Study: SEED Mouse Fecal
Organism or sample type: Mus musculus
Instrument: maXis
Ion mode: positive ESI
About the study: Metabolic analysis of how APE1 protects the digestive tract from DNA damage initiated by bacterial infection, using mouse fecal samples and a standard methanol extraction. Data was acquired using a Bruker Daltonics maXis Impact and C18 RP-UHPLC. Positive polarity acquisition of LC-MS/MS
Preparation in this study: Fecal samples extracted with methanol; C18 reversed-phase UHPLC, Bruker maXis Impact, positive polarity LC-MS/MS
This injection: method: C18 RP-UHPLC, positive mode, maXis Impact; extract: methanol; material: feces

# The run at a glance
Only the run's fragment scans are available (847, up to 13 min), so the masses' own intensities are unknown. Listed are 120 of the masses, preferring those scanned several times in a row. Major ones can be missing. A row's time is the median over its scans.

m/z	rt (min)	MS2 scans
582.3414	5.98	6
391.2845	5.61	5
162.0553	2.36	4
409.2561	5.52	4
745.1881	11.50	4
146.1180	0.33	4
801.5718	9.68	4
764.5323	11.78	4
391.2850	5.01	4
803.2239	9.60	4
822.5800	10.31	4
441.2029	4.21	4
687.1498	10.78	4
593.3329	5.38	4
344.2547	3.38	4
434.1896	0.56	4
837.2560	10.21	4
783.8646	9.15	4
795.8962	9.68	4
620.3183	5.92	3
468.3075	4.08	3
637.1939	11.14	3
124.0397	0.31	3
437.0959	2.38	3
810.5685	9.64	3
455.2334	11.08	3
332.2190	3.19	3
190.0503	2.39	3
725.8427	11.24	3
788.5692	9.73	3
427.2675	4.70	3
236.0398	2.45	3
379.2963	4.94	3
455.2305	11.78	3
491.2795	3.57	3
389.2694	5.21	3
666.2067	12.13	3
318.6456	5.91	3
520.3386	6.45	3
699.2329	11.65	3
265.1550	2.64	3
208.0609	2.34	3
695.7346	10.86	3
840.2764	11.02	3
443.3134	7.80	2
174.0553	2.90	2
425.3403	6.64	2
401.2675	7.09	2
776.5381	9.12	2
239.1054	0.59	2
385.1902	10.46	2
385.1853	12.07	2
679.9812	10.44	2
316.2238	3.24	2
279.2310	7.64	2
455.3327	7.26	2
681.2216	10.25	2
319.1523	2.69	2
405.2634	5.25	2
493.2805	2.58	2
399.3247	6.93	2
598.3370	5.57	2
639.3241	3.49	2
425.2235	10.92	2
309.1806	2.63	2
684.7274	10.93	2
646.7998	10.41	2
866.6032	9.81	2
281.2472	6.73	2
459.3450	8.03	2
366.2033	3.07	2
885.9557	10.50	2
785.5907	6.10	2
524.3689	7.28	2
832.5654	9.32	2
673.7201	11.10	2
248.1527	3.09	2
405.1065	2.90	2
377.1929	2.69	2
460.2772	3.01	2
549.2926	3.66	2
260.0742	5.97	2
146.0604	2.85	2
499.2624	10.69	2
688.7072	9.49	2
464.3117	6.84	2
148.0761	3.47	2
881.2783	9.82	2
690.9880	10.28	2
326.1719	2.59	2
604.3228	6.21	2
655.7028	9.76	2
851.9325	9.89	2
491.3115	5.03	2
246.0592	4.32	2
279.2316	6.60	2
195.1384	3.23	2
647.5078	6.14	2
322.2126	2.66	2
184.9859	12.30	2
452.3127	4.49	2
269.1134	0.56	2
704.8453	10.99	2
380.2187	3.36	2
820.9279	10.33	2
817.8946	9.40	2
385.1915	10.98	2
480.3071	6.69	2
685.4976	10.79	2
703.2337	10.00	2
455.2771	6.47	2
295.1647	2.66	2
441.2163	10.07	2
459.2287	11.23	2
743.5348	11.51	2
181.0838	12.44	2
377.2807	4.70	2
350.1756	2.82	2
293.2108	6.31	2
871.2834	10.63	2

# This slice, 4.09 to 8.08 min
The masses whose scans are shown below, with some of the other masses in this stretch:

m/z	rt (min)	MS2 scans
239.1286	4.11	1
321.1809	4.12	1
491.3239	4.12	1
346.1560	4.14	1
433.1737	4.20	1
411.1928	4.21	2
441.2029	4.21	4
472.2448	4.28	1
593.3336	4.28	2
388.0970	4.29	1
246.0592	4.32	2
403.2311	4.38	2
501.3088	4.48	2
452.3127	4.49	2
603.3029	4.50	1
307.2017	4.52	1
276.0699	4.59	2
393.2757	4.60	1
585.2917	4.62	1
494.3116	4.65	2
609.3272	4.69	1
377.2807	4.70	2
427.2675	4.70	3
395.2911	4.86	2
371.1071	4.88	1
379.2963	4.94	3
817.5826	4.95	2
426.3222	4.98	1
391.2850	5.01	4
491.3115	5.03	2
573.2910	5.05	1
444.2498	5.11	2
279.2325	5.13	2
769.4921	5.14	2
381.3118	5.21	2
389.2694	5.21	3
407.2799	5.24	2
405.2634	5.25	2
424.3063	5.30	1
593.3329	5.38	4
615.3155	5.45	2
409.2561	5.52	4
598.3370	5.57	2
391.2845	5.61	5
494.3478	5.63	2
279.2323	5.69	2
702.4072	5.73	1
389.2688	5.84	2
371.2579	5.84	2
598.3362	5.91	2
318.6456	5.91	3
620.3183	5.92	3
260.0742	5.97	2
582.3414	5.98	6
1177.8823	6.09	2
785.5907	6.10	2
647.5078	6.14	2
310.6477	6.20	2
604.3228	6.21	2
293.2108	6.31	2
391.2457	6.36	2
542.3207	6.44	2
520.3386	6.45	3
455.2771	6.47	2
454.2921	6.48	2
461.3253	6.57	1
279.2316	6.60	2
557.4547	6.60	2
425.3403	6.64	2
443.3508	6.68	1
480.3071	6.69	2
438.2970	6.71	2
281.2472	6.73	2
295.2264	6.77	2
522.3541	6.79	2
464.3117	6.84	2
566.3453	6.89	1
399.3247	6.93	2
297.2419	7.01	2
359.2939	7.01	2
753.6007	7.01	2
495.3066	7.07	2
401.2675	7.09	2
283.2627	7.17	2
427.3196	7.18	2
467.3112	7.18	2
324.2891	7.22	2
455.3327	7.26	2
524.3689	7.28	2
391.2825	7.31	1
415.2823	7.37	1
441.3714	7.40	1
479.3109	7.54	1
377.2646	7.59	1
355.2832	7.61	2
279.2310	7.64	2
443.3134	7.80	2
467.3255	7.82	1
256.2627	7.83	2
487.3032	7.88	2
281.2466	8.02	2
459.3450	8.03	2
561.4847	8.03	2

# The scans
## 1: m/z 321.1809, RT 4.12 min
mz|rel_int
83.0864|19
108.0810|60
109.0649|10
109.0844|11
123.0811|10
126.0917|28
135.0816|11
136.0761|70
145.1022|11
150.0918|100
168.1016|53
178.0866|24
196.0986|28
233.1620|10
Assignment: C17H25N2O4+; most likely C17H24N2O4 as [M+H]+. No structure assigned. A better scan would help confirm this.
Fragment ions: 196.0986: C10H14NO3+; 178.0866: C10H12NO2+; 168.1016: C9H14NO2+; 150.0918: C9H12NO+; 145.1022: C11H13+; 136.0761: C8H10NO+; 135.0816: C9H11O+; 126.0917: C7H12NO+; 123.0811: C8H11O+; 109.0649: C7H9O+; 108.0810: C7H10N+; 83.0864: C6H11+

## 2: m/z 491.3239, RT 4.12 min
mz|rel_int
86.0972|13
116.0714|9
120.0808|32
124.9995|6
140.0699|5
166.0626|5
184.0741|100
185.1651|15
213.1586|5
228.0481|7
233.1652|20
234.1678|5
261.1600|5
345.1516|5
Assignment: A weak lead: SM 19:2;O2, C24H47N2O6P, [M+H]+.
Fragment ions: 213.1586: C11H21N2O2+; 185.1651: C10H21N2O+; 166.0626: C5H13NO3P+; 140.0699: C7H10NO2+; 120.0808: C8H10N+; 116.0714: C5H10NO2+; 86.0972: C5H12N+

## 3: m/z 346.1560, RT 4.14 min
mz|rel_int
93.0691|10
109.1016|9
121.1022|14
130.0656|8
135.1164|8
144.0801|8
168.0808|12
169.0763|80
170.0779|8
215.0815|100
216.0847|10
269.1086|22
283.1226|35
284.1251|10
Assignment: [M+H]+ of C21H19N3O2; best candidate, uncertain: O=C(O)C1Cc2c([nH]c3ccccc23)C(Cc2c[nH]c3ccccc23)N1. Likely class: Harmala alkaloids.
Chance of each structure for C21H19N3O2 [M+H]+: O=C(O)C1Cc2c([nH]c3ccccc23)C(Cc2c[nH]c3ccccc23)N1: 0.54; O=C(O)C1Cc2c([nH]c3ccccc23)C(Cc2cc3ccccc3[nH]2)N1: 0.08; not listed: 0.38
Fragment ions: 283.1226: C20H15N2+ (loss of CH5NO2); 269.1086: C19H13N2+ (loss of C2H7NO2); 215.0815: C12H11N2O2+; 169.0763: C11H9N2+; 168.0808: C12H10N+; 144.0801: C10H10N+; 130.0656: C9H8N+; 121.1022: C9H13+; 109.1016: C8H13+; 93.0691: C7H9+

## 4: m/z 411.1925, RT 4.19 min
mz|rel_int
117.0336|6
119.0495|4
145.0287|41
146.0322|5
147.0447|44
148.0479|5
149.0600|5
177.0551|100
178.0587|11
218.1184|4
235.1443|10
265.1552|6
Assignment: Likely COc1cc(C=CC(=O)NCCCCNC(=O)C=Cc2ccc(O)cc2)ccc1O (C23H26N2O5, [M+H]+). Likely class: Cinnamic acids and derivatives.
Chance of each structure for C23H26N2O5 [M+H]+: COc1cc(C=CC(=O)NCCCCNC(=O)C=Cc2ccc(O)cc2)ccc1O: 0.73; Coumaroyl feruloylputrescine, COc1cc(C=CC(=O)N(CCCCN)C(=O)C=Cc2ccc(O)cc2)ccc1O: 0.04; not listed: 0.23
Fragment ions: 265.1552: C14H21N2O3+; 235.1443: C13H19N2O2+ from *NCCCCNC(=O)C=Cc1ccc(O)cc1; 218.1184: C13H16NO2+ from *CCCCNC(=O)C=Cc1ccc(O)cc1; 177.0551: C10H9O3+ feruloyl acylium; 149.0600: C9H9O2+; 147.0447: C9H7O2+ coumaroyl acylium; 145.0287: C9H5O2+; 119.0495: C8H7O+ from *C=Cc1ccc(O)cc1; 117.0336: C8H5O+

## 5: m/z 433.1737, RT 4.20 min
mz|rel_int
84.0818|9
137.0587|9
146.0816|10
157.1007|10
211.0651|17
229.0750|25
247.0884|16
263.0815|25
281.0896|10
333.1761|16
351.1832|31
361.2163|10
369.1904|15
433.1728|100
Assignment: Comes out with scan 4, and the two masses fit one molecule, C23H26N2O5, as [M+H]+ there and [M+Na]+ here. So this ion is probably C23H26N2NaO5+.
Fragment ions: 433.1728: C23H26N2NaO5+ precursor; 247.0884: C16H11N2O+; 157.1007: C12H13+; 146.0816: C6H12NO3+; 84.0818: C5H10N+

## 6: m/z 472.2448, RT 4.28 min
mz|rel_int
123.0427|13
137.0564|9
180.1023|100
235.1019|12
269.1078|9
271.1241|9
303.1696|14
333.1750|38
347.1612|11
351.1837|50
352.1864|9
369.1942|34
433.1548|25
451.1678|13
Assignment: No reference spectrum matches. Formula: undetermined.

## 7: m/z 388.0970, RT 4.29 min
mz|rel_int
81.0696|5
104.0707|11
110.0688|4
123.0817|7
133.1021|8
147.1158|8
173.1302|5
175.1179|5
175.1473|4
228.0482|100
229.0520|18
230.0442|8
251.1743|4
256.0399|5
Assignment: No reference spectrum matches. Formula: undetermined. By mass alone: 133.1021 C10H13+, 104.0707 C4H10NO2+.

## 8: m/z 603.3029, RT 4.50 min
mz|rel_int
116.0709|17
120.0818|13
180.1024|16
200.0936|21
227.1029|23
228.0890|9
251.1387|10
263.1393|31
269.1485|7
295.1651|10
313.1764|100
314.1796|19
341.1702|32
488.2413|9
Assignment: Best ion formula, uncertain: C30H43N4O9+.
Fragment ions: 488.2413: C25H34N3O7+; 313.1764: C15H25N2O5+; 295.1651: C15H23N2O4+; 263.1393: C14H19N2O3+; 251.1387: C13H19N2O3+; 227.1029: C10H15N2O4+; 200.0936: C9H14NO4+; 180.1024: C10H14NO2+; 120.0818: C8H10N+; 116.0709: C5H10NO2+

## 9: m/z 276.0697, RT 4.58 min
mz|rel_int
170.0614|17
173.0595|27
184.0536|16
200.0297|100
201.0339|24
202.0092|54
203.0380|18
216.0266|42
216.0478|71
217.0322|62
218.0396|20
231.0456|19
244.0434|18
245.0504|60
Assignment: Best ion formula, uncertain: C14H14NO3S+.
Fragment ions: 244.0434: C13H10NO2S+ (loss of CH4O); 231.0456: C13H11O2S+ (loss of CH3NO); 217.0322: C12H9O2S+ (loss of C2H5NO); 216.0478: C12H10NOS+ (loss of C2H4O2); 173.0595: C11H9O2+; 170.0614: C11H8NO+

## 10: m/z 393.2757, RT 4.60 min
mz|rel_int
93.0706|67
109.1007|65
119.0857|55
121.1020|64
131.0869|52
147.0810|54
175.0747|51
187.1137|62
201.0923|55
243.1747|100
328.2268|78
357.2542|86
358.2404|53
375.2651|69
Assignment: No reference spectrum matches. Ranked ion formulas (unconfirmed): C22H37N2O4+ 0.89. The first would be C22H36N2O4 as [M+H]+. If C22H37N2O4+: assigned ions: 375.2651 C22H35N2O3+, 358.2404 C22H32NO3+, 357.2542 C22H33N2O2+, 328.2268 C21H30NO2+, 243.1747 C17H23O+, 201.0923 C13H13O2+, 187.1137 C13H15O+, 175.0747 C11H11O2+, 147.0810 C10H11O+, 131.0869 C10H11+, 121.1020 C9H13+, 119.0857 C9H11+, 109.1007 C8H13+, 93.0706 C7H9+. Precursor loses H2O to 375.2651, H2O + NH3 to 358.2404, 2 H2O to 357.2542.

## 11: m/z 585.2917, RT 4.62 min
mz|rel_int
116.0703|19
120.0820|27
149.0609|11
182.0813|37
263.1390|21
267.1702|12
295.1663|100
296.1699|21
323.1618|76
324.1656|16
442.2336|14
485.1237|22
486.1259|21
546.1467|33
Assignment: C30H41N4O8+; most likely C30H40N4O8 as [M+H]+. No structure assigned. A better scan would help confirm this.
Fragment ions: 442.2336: C24H32N3O5+; 295.1663: C15H23N2O4+; 267.1702: C14H23N2O3+; 263.1390: C14H19N2O3+; 182.0813: C9H12NO3+; 149.0609: C9H9O2+; 120.0820: C8H10N+; 116.0703: C5H10NO2+

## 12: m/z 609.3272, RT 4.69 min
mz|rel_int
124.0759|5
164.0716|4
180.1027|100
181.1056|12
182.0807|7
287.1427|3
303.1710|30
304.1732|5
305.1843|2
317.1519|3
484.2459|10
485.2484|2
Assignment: C33H45N4O7+; most likely C33H44N4O7 as [M+H]+. No structure assigned. Likely class: Tetrapyrroles and derivatives.
Fragment ions: 303.1710: C17H23N2O3+; 182.0807: C9H12NO3+; 180.1027: C10H14NO2+; 124.0759: C7H10NO+

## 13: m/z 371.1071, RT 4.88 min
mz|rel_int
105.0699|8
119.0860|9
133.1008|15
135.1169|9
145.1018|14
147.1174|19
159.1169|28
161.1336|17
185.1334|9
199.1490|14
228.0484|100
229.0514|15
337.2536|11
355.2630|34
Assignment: Best ion formula, uncertain: C19H19N2O4S+.
Fragment ions: 228.0484: C13H10NOS+; 159.1169: C12H15+; 147.1174: C11H15+; 145.1018: C11H13+; 133.1008: C10H13+; 119.0860: C9H11+; 105.0699: C8H9+

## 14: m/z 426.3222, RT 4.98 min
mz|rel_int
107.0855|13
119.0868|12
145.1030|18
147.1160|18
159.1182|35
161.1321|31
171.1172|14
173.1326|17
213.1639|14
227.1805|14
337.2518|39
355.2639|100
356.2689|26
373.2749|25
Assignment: Likely Muricholic acid, CC(CCC(=O)O)C1CCC2C3C(O)C(O)C4CC(O)CCC4(C)C3CCC12C (C24H40O5, [M+NH4]+). Likely class: Steroids and steroid derivatives.
Chance of each structure for C24H40O5 [M+NH4]+: Muricholic acid, CC(CCC(=O)O)C1CCC2C3C(O)C(O)C4CC(O)CCC4(C)C3CCC12C: 0.72; CC(CCC(=O)O)C1CCC2C3C(O)CC4CC(O)CCC4(C)C3C(O)CC12C: 0.05; not listed: 0.23
Fragment ions: 373.2749: C24H37O3+ (loss of 2 H2O + NH3); 355.2639: C24H35O2+; 337.2518: C24H33O+; 227.1805: C17H23+; 213.1639: C16H21+; 173.1326: C13H17+; 171.1172: C13H15+; 161.1321: C12H17+; 159.1182: C12H15+; 147.1160: C11H15+; 119.0868: C9H11+; 107.0855: C8H11+

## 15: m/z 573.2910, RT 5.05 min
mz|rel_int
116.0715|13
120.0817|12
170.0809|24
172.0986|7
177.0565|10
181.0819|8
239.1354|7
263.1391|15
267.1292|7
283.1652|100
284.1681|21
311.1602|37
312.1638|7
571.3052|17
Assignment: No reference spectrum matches. Formula: undetermined. By mass alone: 120.0817 C8H10N+, 116.0715 C5H10NO2+.

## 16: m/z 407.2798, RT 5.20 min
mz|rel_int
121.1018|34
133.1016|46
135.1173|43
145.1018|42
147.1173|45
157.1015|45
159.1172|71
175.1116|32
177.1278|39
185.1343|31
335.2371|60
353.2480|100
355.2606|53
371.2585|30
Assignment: Level 3: C24H38O5 | [M+H]+ | CC(CCC(=O)O)C1CCC2C3C(=O)C(O)C4CC(O)CCC4(C)C3CCC12C or isomer.
Fragment ions: 371.2585: C24H35O3+ (loss of 2 H2O); 353.2480: C24H33O2+ (loss of 3 H2O); 335.2371: C24H31O+; 185.1343: C14H17+; 177.1278: C12H17O+; 175.1116: C12H15O+; 159.1172: C12H15+; 157.1015: C12H13+; 147.1173: C11H15+; 145.1018: C11H13+; 135.1173: C10H15+; 133.1016: C10H13+; 121.1018: C9H13+

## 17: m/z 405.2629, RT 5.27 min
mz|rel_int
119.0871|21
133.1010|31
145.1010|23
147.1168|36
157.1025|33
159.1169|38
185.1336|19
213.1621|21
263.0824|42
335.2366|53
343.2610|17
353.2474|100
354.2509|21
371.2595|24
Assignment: The ion is C24H37O5+.
Fragment ions: 343.2610: C23H35O2+ (loss of CH2O3); 213.1621: C16H21+; 185.1336: C14H17+; 159.1169: C12H15+; 157.1025: C12H13+; 147.1168: C11H15+; 145.1010: C11H13+; 133.1010: C10H13+; 119.0871: C9H11+

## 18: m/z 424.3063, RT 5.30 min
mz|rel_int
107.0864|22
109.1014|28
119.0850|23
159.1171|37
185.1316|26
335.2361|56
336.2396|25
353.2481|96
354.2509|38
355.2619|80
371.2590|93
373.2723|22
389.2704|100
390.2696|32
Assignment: Appears at about the same time as scan 16, and together they fit one molecule, C24H38O5, as [M+H]+ there and [M+NH4]+ here. That would make the ion C24H42NO5+.
Fragment ions: 389.2704: C24H37O4+ (loss of H2O + NH3); 371.2590: C24H35O3+ (loss of 2 H2O + NH3); 353.2481: C24H33O2+; 335.2361: C24H31O+; 185.1316: C14H17+; 159.1171: C12H15+; 119.0850: C9H11+; 109.1014: C8H13+; 107.0864: C8H11+

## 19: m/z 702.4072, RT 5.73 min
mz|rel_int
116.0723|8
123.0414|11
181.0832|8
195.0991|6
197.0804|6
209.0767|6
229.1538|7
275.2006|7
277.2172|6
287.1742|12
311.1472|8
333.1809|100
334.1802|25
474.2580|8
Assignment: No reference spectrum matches. Formula: undetermined. By mass alone: 116.0723 C5H10NO2+.

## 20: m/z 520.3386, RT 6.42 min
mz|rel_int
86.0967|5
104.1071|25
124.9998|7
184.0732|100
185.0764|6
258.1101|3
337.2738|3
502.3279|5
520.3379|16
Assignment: Fragments are those of a lysophosphatidylcholine. Mass fits LPC 18:2, C26H50NO7P, as [M+H]+.
Fragment ions: 520.3379: C26H51NO7P+ precursor; 502.3279: C26H49NO6P+ (loss of H2O); 184.0732: C5H15NO4P+; 124.9998: C2H6O4P+; 104.1071: C5H14NO+; 86.0967: C5H12N+

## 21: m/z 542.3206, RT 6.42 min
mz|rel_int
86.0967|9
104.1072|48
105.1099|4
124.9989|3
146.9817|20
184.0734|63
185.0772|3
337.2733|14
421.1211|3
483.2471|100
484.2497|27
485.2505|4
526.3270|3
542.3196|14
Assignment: Comes out with scan 20, and the two masses fit one molecule, C26H50NO7P, as [M+H]+ there and [M+Na]+ here. Probably LPC 18:2, C26H50NO7P, as [M+Na]+.
Fragment ions: 542.3196: C26H50NNaO7P+ precursor; 483.2471: C23H41NaO7P+ (loss of C3H9N); 146.9817: C2H5NaO4P+; 104.1072: C5H14NO+; 86.0967: C5H12N+

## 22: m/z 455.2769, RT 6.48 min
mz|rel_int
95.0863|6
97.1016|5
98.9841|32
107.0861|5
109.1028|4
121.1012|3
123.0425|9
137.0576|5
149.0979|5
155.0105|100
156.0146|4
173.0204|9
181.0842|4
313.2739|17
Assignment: C21H44O8P+; most likely C21H43O8P as [M+H]+. No structure assigned. Likely class: Glycerophospholipids. A better scan would help confirm this.
Chance of each structure for C21H43O8P [M+H]+: CCCCCCCCCCCCCCCC(=O)OCC(O)COP(=O)(O)OCCO (in silico): 0.16; CCCCCCCCCCCCCC(=O)OCC(O)COP(=O)(O)OCC(O)CC: 0.06; CCCCCCCCCCCCCCCC(=O)OCC(COP(=O)(O)O)OCCO: 0.04; not listed: 0.74
Fragment ions: 313.2739: C19H37O3+; 173.0204: C3H10O6P+; 155.0105: C3H8O5P+; 149.0979: C10H13O+; 109.1028: C8H13+; 107.0861: C8H11+; 98.9841: H4O4P+; 97.1016: C7H13+; 95.0863: C7H11+

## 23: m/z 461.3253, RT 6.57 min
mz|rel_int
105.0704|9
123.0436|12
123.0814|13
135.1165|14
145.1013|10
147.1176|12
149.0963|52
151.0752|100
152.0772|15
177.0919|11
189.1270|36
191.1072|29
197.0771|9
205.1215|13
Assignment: C28H45O5+; most likely C28H44O5 as [M+H]+. No structure assigned. A better scan would help confirm this.
Fragment ions: 205.1215: C13H17O2+; 191.1072: C12H15O2+; 189.1270: C13H17O+; 177.0919: C11H13O2+; 151.0752: C9H11O2+; 149.0963: C10H13O+; 147.1176: C11H15+; 145.1013: C11H13+; 135.1165: C10H15+; 123.0814: C8H11O+; 105.0704: C8H9+

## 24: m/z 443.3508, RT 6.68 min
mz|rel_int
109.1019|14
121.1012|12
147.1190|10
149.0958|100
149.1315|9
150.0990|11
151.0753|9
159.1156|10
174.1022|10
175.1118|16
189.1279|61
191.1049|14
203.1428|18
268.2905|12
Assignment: The ion is C29H47O3+. A better scan would help confirm this.
Fragment ions: 203.1428: C14H19O+; 189.1279: C13H17O+; 175.1118: C12H15O+; 159.1156: C12H15+; 151.0753: C9H11O2+; 149.1315: C11H17+; 149.0958: C10H13O+; 121.1012: C9H13+; 109.1019: C8H13+

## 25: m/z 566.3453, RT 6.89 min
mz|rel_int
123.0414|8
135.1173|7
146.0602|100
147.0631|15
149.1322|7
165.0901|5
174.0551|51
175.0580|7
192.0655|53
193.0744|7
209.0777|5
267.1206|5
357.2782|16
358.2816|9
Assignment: C34H48NO6+; most likely C34H47NO6 as [M+H]+. No structure assigned.
Chance of each structure for C34H47NO6 [M+H]+: CC(CCC(=O)O)C1CCC2C3C(O)CC4CC(OC(=O)CC5C(=O)Nc6ccccc65)CCC4(C)C3CCC12C (in silico): 0.17; CC(CCC(=O)O)C1CCC2C3CC(O)C4CC(OC(=O)CC5C(=O)Nc6ccccc65)CCC4(C)C3CCC12C (in silico): 0.05; not listed: 0.78
Fragment ions: 357.2782: C24H37O2+; 267.1206: C14H19O5+; 192.0655: C10H10NO3+; 174.0551: C10H8NO2+; 165.0901: C10H13O2+; 149.1322: C11H17+; 146.0602: C9H8NO+; 135.1173: C10H15+

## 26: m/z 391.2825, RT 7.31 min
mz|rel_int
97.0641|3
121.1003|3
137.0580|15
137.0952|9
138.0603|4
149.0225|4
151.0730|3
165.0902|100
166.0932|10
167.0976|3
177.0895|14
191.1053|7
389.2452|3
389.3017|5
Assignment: Best ion formula, uncertain: C24H39O4+.
Chance of each structure for C24H38O4 [M+H]+: 9'-Carboxy-alpha-chromanol, Cc1c(C)c2c(c(C)c1O)CCC(C)(CCCC(C)CCCC(C)C(=O)O)O2: 0.51; not listed: 0.49
Fragment ions: 191.1053: C12H15O2+; 177.0895: C11H13O2+; 165.0902: C10H13O2+; 137.0952: C9H13O+

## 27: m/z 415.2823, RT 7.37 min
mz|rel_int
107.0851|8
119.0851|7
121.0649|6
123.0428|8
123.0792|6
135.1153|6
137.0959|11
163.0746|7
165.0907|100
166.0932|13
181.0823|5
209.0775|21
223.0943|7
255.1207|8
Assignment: Best ion formula, uncertain: C24H40NaO4+. Another ion of the same compound would help confirm this.
Fragment ions: 223.0943: C10H16NaO4+; 209.0775: C9H14NaO4+; 181.0823: C8H14NaO3+; 165.0907: C10H13O2+; 137.0959: C9H13O+; 121.0649: C8H9O+; 119.0851: C9H11+; 107.0851: C8H11+

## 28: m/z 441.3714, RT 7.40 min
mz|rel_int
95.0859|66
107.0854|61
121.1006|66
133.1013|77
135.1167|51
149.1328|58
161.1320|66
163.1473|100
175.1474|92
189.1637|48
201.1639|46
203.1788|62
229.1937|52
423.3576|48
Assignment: The ion is C30H49O2+. Likely class: Prenol lipids. A better scan would help confirm this.
Fragment ions: 229.1937: C17H25+; 203.1788: C15H23+; 201.1639: C15H21+; 189.1637: C14H21+; 175.1474: C13H19+; 163.1473: C12H19+; 161.1320: C12H17+; 149.1328: C11H17+; 135.1167: C10H15+; 133.1013: C10H13+; 121.1006: C9H13+; 107.0854: C8H11+; 95.0859: C7H11+

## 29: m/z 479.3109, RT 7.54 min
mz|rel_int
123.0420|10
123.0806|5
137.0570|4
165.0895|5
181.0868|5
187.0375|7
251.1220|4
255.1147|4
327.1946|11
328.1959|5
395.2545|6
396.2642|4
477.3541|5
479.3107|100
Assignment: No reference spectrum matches. Formula: undetermined.

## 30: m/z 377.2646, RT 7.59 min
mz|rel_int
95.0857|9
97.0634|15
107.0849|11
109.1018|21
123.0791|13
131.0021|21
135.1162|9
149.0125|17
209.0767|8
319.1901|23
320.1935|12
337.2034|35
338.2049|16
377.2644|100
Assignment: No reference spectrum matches. Formula: undetermined. By mass alone: 109.1018 C8H13+, 95.0857 C7H11+.

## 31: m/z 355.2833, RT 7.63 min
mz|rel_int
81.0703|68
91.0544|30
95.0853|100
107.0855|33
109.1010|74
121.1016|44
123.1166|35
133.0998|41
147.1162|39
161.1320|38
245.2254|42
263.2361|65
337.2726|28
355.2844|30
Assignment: C21H39O4+; most likely C21H38O4 as [M+H]+. No structure assigned.
Fragment ions: 355.2844: C21H39O4+ precursor; 337.2726: C21H37O3+ (loss of H2O); 263.2361: C18H31O+ (loss of C3H8O3); 245.2254: C18H29+; 161.1320: C12H17+; 147.1162: C11H15+; 133.0998: C10H13+; 123.1166: C9H15+; 121.1016: C9H13+; 109.1010: C8H13+; 107.0855: C8H11+; 95.0853: C7H11+; 91.0544: C7H7+; 81.0703: C6H9+

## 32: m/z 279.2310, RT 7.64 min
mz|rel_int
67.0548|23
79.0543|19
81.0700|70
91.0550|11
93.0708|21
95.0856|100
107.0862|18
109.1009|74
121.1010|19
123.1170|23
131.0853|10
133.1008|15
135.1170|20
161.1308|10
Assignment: C18H30O2, seen as [M+H]+: FA 18:3. Compound class: fatty acid.
Fragment ions: 135.1170: C10H15+; 133.1008: C10H13+; 131.0853: C10H11+; 123.1170: C9H15+; 121.1010: C9H13+; 109.1009: C8H13+; 107.0862: C8H11+; 95.0856: C7H11+; 93.0708: C7H9+; 91.0550: C7H7+; 81.0700: C6H9+; 79.0543: C6H7+; 67.0548: C5H7+

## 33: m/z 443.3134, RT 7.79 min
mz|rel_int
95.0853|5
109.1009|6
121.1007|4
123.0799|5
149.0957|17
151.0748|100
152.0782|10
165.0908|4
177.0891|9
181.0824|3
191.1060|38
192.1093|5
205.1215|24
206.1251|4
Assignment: [M+H]+ of C28H42O4; a weak lead is CC(=CCCC1(C)CCc2c(C)c(O)cc(C)c2O1)CCC=C(C)CCCC(C)C(=O)O or something close to it. Likely class: Prenol lipids.
Chance of each structure for C28H42O4 [M+H]+: CC(=CCCC1(C)CCc2c(C)c(O)cc(C)c2O1)CCC=C(C)CCCC(C)C(=O)O: 0.08; COc1cc(C)c2c(c1)CCC(C)(CCC=C(C)CCC=C(C)CCCC(C)C(=O)O)O2: 0.08; CC(=CCCC1(C)CCc2cc(O)c(C)c(C)c2O1)CCC=C(C)CCCC(C)C(=O)O (in silico): 0.07; COC(=O)C(C)CCCC(C)=CCCC(C)=CCCC1(C)CCc2cc(O)cc(C)c2O1: 0.04; not listed: 0.73
Fragment ions: 205.1215: C13H17O2+; 191.1060: C12H15O2+; 151.0748: C9H11O2+; 149.0957: C10H13O+; 123.0799: C8H11O+; 109.1009: C8H13+; 95.0853: C7H11+

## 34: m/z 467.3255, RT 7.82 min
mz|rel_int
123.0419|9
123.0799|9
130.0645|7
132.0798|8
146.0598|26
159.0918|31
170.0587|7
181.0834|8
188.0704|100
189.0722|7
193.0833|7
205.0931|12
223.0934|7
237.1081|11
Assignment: Level 3: C29H42N2O3 | [M+H]+ | FA 18:2 amide of tryptophan or isomer.
Fragment ions: 188.0704: C11H10NO2+; 170.0587: C11H8NO+; 159.0918: C10H11N2+; 146.0598: C9H8NO+; 132.0798: C9H10N+; 130.0645: C9H8N+

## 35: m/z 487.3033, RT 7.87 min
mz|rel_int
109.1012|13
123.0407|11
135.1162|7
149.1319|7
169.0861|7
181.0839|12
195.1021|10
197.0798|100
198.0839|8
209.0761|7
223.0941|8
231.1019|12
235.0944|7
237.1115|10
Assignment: Best ion formula, uncertain: C29H43O6+.
Fragment ions: 237.1115: C13H17O4+; 235.0944: C13H15O4+; 231.1019: C14H15O3+; 197.0798: C10H13O4+; 195.1021: C11H15O3+; 169.0861: C9H13O3+; 149.1319: C11H17+; 135.1162: C10H15+; 109.1012: C8H13+

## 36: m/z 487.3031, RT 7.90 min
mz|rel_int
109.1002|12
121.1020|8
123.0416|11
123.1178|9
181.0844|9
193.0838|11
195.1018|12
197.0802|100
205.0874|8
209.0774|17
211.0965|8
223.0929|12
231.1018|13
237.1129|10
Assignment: Best ion formula, uncertain: C29H43O6+.
Fragment ions: 237.1129: C13H17O4+; 231.1018: C14H15O3+; 211.0965: C11H15O4+; 205.0874: C12H13O3+; 197.0802: C10H13O4+; 195.1018: C11H15O3+; 181.0844: C10H13O3+; 123.1178: C9H15+; 121.1020: C9H13+; 109.1002: C8H13+

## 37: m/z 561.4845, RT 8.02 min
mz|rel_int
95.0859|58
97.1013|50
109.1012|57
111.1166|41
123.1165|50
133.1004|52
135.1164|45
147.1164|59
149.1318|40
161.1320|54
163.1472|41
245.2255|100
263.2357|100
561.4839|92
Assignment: The ion is C36H65O4+. Likely class: Fatty Acyls.
Fragment ions: 561.4839: C36H65O4+ precursor; 263.2357: C18H31O+; 245.2255: C18H29+; 163.1472: C12H19+; 161.1320: C12H17+; 149.1318: C11H17+; 147.1164: C11H15+; 135.1164: C10H15+; 133.1004: C10H13+; 123.1165: C9H15+; 111.1166: C8H15+; 109.1012: C8H13+; 97.1013: C7H13+; 95.0859: C7H11+

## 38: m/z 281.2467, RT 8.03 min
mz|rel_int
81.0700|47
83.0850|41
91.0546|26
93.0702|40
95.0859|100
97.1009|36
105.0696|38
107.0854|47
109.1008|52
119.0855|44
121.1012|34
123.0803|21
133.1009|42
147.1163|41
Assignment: A weak lead: FA 18:1;O, C18H34O3, [M+H-H2O]+.
Fragment ions: 147.1163: C11H15+; 133.1009: C10H13+; 123.0803: C8H11O+; 121.1012: C9H13+; 119.0855: C9H11+; 109.1008: C8H13+; 107.0854: C8H11+; 105.0696: C8H9+; 97.1009: C7H13+; 95.0859: C7H11+; 93.0702: C7H9+; 91.0546: C7H7+; 83.0850: C6H11+; 81.0700: C6H9+

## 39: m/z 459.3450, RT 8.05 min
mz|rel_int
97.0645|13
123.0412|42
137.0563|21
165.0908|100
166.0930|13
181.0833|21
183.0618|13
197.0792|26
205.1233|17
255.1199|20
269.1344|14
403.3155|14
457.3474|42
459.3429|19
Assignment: Best ion formula, uncertain: C29H47O4+. Some main peaks are unassigned, so the spectrum may be mixed.

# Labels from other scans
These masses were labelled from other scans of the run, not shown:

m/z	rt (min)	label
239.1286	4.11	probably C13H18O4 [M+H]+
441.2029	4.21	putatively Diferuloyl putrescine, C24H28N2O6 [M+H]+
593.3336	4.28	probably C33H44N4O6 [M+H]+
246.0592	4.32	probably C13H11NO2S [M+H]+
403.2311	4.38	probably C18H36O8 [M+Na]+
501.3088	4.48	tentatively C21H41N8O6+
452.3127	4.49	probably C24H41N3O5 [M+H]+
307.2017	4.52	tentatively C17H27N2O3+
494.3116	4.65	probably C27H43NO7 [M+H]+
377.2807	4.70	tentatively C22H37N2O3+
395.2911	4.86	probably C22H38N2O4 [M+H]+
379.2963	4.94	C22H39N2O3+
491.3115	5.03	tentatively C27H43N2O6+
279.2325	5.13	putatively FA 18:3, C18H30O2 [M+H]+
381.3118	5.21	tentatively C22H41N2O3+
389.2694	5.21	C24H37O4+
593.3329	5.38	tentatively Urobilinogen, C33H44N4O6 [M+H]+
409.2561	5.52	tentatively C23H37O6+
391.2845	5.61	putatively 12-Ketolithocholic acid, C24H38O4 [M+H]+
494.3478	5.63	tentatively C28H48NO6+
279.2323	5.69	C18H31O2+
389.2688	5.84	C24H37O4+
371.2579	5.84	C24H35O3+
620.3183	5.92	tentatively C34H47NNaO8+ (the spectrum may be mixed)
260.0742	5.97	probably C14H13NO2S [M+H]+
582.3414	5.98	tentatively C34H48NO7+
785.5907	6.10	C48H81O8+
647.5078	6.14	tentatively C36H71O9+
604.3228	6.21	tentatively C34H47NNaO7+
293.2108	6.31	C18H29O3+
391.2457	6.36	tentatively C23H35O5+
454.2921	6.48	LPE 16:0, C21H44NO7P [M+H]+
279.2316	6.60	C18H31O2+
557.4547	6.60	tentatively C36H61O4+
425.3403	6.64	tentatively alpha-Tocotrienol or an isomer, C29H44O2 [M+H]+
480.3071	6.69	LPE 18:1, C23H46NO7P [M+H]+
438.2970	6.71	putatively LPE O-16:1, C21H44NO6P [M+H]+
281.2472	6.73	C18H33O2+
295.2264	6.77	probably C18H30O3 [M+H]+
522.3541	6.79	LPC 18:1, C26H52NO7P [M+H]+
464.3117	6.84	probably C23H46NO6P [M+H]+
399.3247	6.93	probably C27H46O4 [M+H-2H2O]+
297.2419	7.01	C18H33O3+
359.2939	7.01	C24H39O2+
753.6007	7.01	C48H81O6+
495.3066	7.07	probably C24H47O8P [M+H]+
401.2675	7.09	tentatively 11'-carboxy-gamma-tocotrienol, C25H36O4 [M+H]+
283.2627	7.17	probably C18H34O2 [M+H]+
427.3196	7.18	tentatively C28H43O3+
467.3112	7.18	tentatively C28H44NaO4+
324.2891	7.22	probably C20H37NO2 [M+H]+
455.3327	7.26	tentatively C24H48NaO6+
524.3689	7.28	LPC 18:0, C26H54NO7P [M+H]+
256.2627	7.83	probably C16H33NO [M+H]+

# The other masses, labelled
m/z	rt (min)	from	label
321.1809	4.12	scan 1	probably C17H24N2O4 [M+H]+
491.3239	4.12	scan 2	tentatively SM 19:2;O2, C24H47N2O6P [M+H]+
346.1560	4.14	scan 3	tentatively O=C(O)C1Cc2c([nH]c3ccccc23)C(Cc2c[nH]c3ccccc23)N1, C21H19N3O2 [M+H]+
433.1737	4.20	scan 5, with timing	probably [M+Na]+ of the molecule that gives 411.1928 (C23H26N2O5)
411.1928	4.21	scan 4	likely COc1cc(C=CC(=O)NCCCCNC(=O)C=Cc2ccc(O)cc2)ccc1O, C23H26N2O5 [M+H]+
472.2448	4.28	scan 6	unknown
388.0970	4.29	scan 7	unknown
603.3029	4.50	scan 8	tentatively C30H43N4O9+
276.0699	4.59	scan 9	tentatively C14H14NO3S+
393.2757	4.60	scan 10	unknown
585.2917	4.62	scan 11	probably C30H40N4O8 [M+H]+
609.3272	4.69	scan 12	probably C33H44N4O7 [M+H]+
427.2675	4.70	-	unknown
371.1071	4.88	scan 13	tentatively C19H19N2O4S+
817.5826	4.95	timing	probably [2M+H]+ of the molecule that gives 426.3222 (likely Muricholic acid)
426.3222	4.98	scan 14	likely Muricholic acid, C24H40O5 [M+NH4]+
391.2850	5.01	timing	probably [M+H-H2O]+ of the molecule that gives 426.3222 (likely Muricholic acid)
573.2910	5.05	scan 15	unknown
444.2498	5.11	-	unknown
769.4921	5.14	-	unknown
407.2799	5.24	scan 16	tentatively CC(CCC(=O)O)C1CCC2C3C(=O)C(O)C4CC(O)CCC4(C)C3CCC12C or an isomer, C24H38O5 [M+H]+
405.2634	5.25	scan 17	C24H37O5+
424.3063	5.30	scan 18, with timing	probably [M+NH4]+ of the molecule that gives 407.2799 (C24H38O5)
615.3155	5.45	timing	probably [M+Na]+ of the molecule that gives 593.3329 (tentatively Urobilinogen)
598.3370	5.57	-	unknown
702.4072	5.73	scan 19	unknown
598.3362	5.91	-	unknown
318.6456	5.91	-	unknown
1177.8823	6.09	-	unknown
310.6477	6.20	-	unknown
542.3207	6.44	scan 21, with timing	probably [M+Na]+ of the molecule that gives 520.3386 (LPC 18:2)
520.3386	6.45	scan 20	LPC 18:2, C26H50NO7P [M+H]+
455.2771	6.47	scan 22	probably C21H43O8P [M+H]+
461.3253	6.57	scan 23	probably C28H44O5 [M+H]+
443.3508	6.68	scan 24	probably C29H47O3+
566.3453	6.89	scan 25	probably C34H47NO6 [M+H]+
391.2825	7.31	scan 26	tentatively C24H39O4+
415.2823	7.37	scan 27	tentatively C24H40NaO4+
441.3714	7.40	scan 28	probably C30H49O2+
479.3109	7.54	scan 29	unknown
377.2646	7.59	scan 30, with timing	probably [M+Na]+ of the molecule that gives 355.2832 (C21H38O4)
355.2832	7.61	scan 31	probably C21H38O4 [M+H]+
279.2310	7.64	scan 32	putatively FA 18:3, C18H30O2 [M+H]+
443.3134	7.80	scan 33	tentatively CC(=CCCC1(C)CCc2c(C)c(O)cc(C)c2O1)CCC=C(C)CCCC(C)C(=O)O or an isomer, C28H42O4 [M+H]+
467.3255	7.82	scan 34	tentatively FA 18:2 amide of tryptophan or an isomer, C29H42N2O3 [M+H]+
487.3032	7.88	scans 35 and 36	tentatively C29H43O6+
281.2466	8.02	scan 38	tentatively FA 18:1;O, C18H34O3 [M+H-H2O]+
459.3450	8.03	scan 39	tentatively C29H47O4+ (the spectrum may be mixed)
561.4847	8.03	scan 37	C36H65O4+

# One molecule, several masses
- At 4.21 min, 2 masses probably come from one molecule, likely COc1cc(C=CC(=O)NCCCCNC(=O)C=Cc2ccc(O)cc2)ccc1O (C23H26N2O5): 411.1928 [M+H]+ and 433.1737 [M+Na]+.
- At 4.98 min, 3 masses probably come from one molecule, likely Muricholic acid (C24H40O5): 426.3222 [M+NH4]+, 391.2850 [M+H-H2O]+ and 817.5826 [2M+H]+.
- At 5.24 min, 2 masses probably come from one molecule, tentatively CC(CCC(=O)O)C1CCC2C3C(=O)C(O)C4CC(O)CCC4(C)C3CCC12C or an isomer (C24H38O5): 407.2799 [M+H]+ and 424.3063 [M+NH4]+.
- At 5.38 min, 2 masses probably come from one molecule, tentatively Urobilinogen (C33H44N4O6): 593.3329 [M+H]+ and 615.3155 [M+Na]+.
- At 6.45 min, 2 masses probably come from one molecule, LPC 18:2 (C26H50NO7P): 520.3386 [M+H]+ and 542.3207 [M+Na]+.
- At 7.61 min, 2 masses probably come from one molecule, C21H38O4: 355.2832 [M+H]+ and 377.2646 [M+Na]+.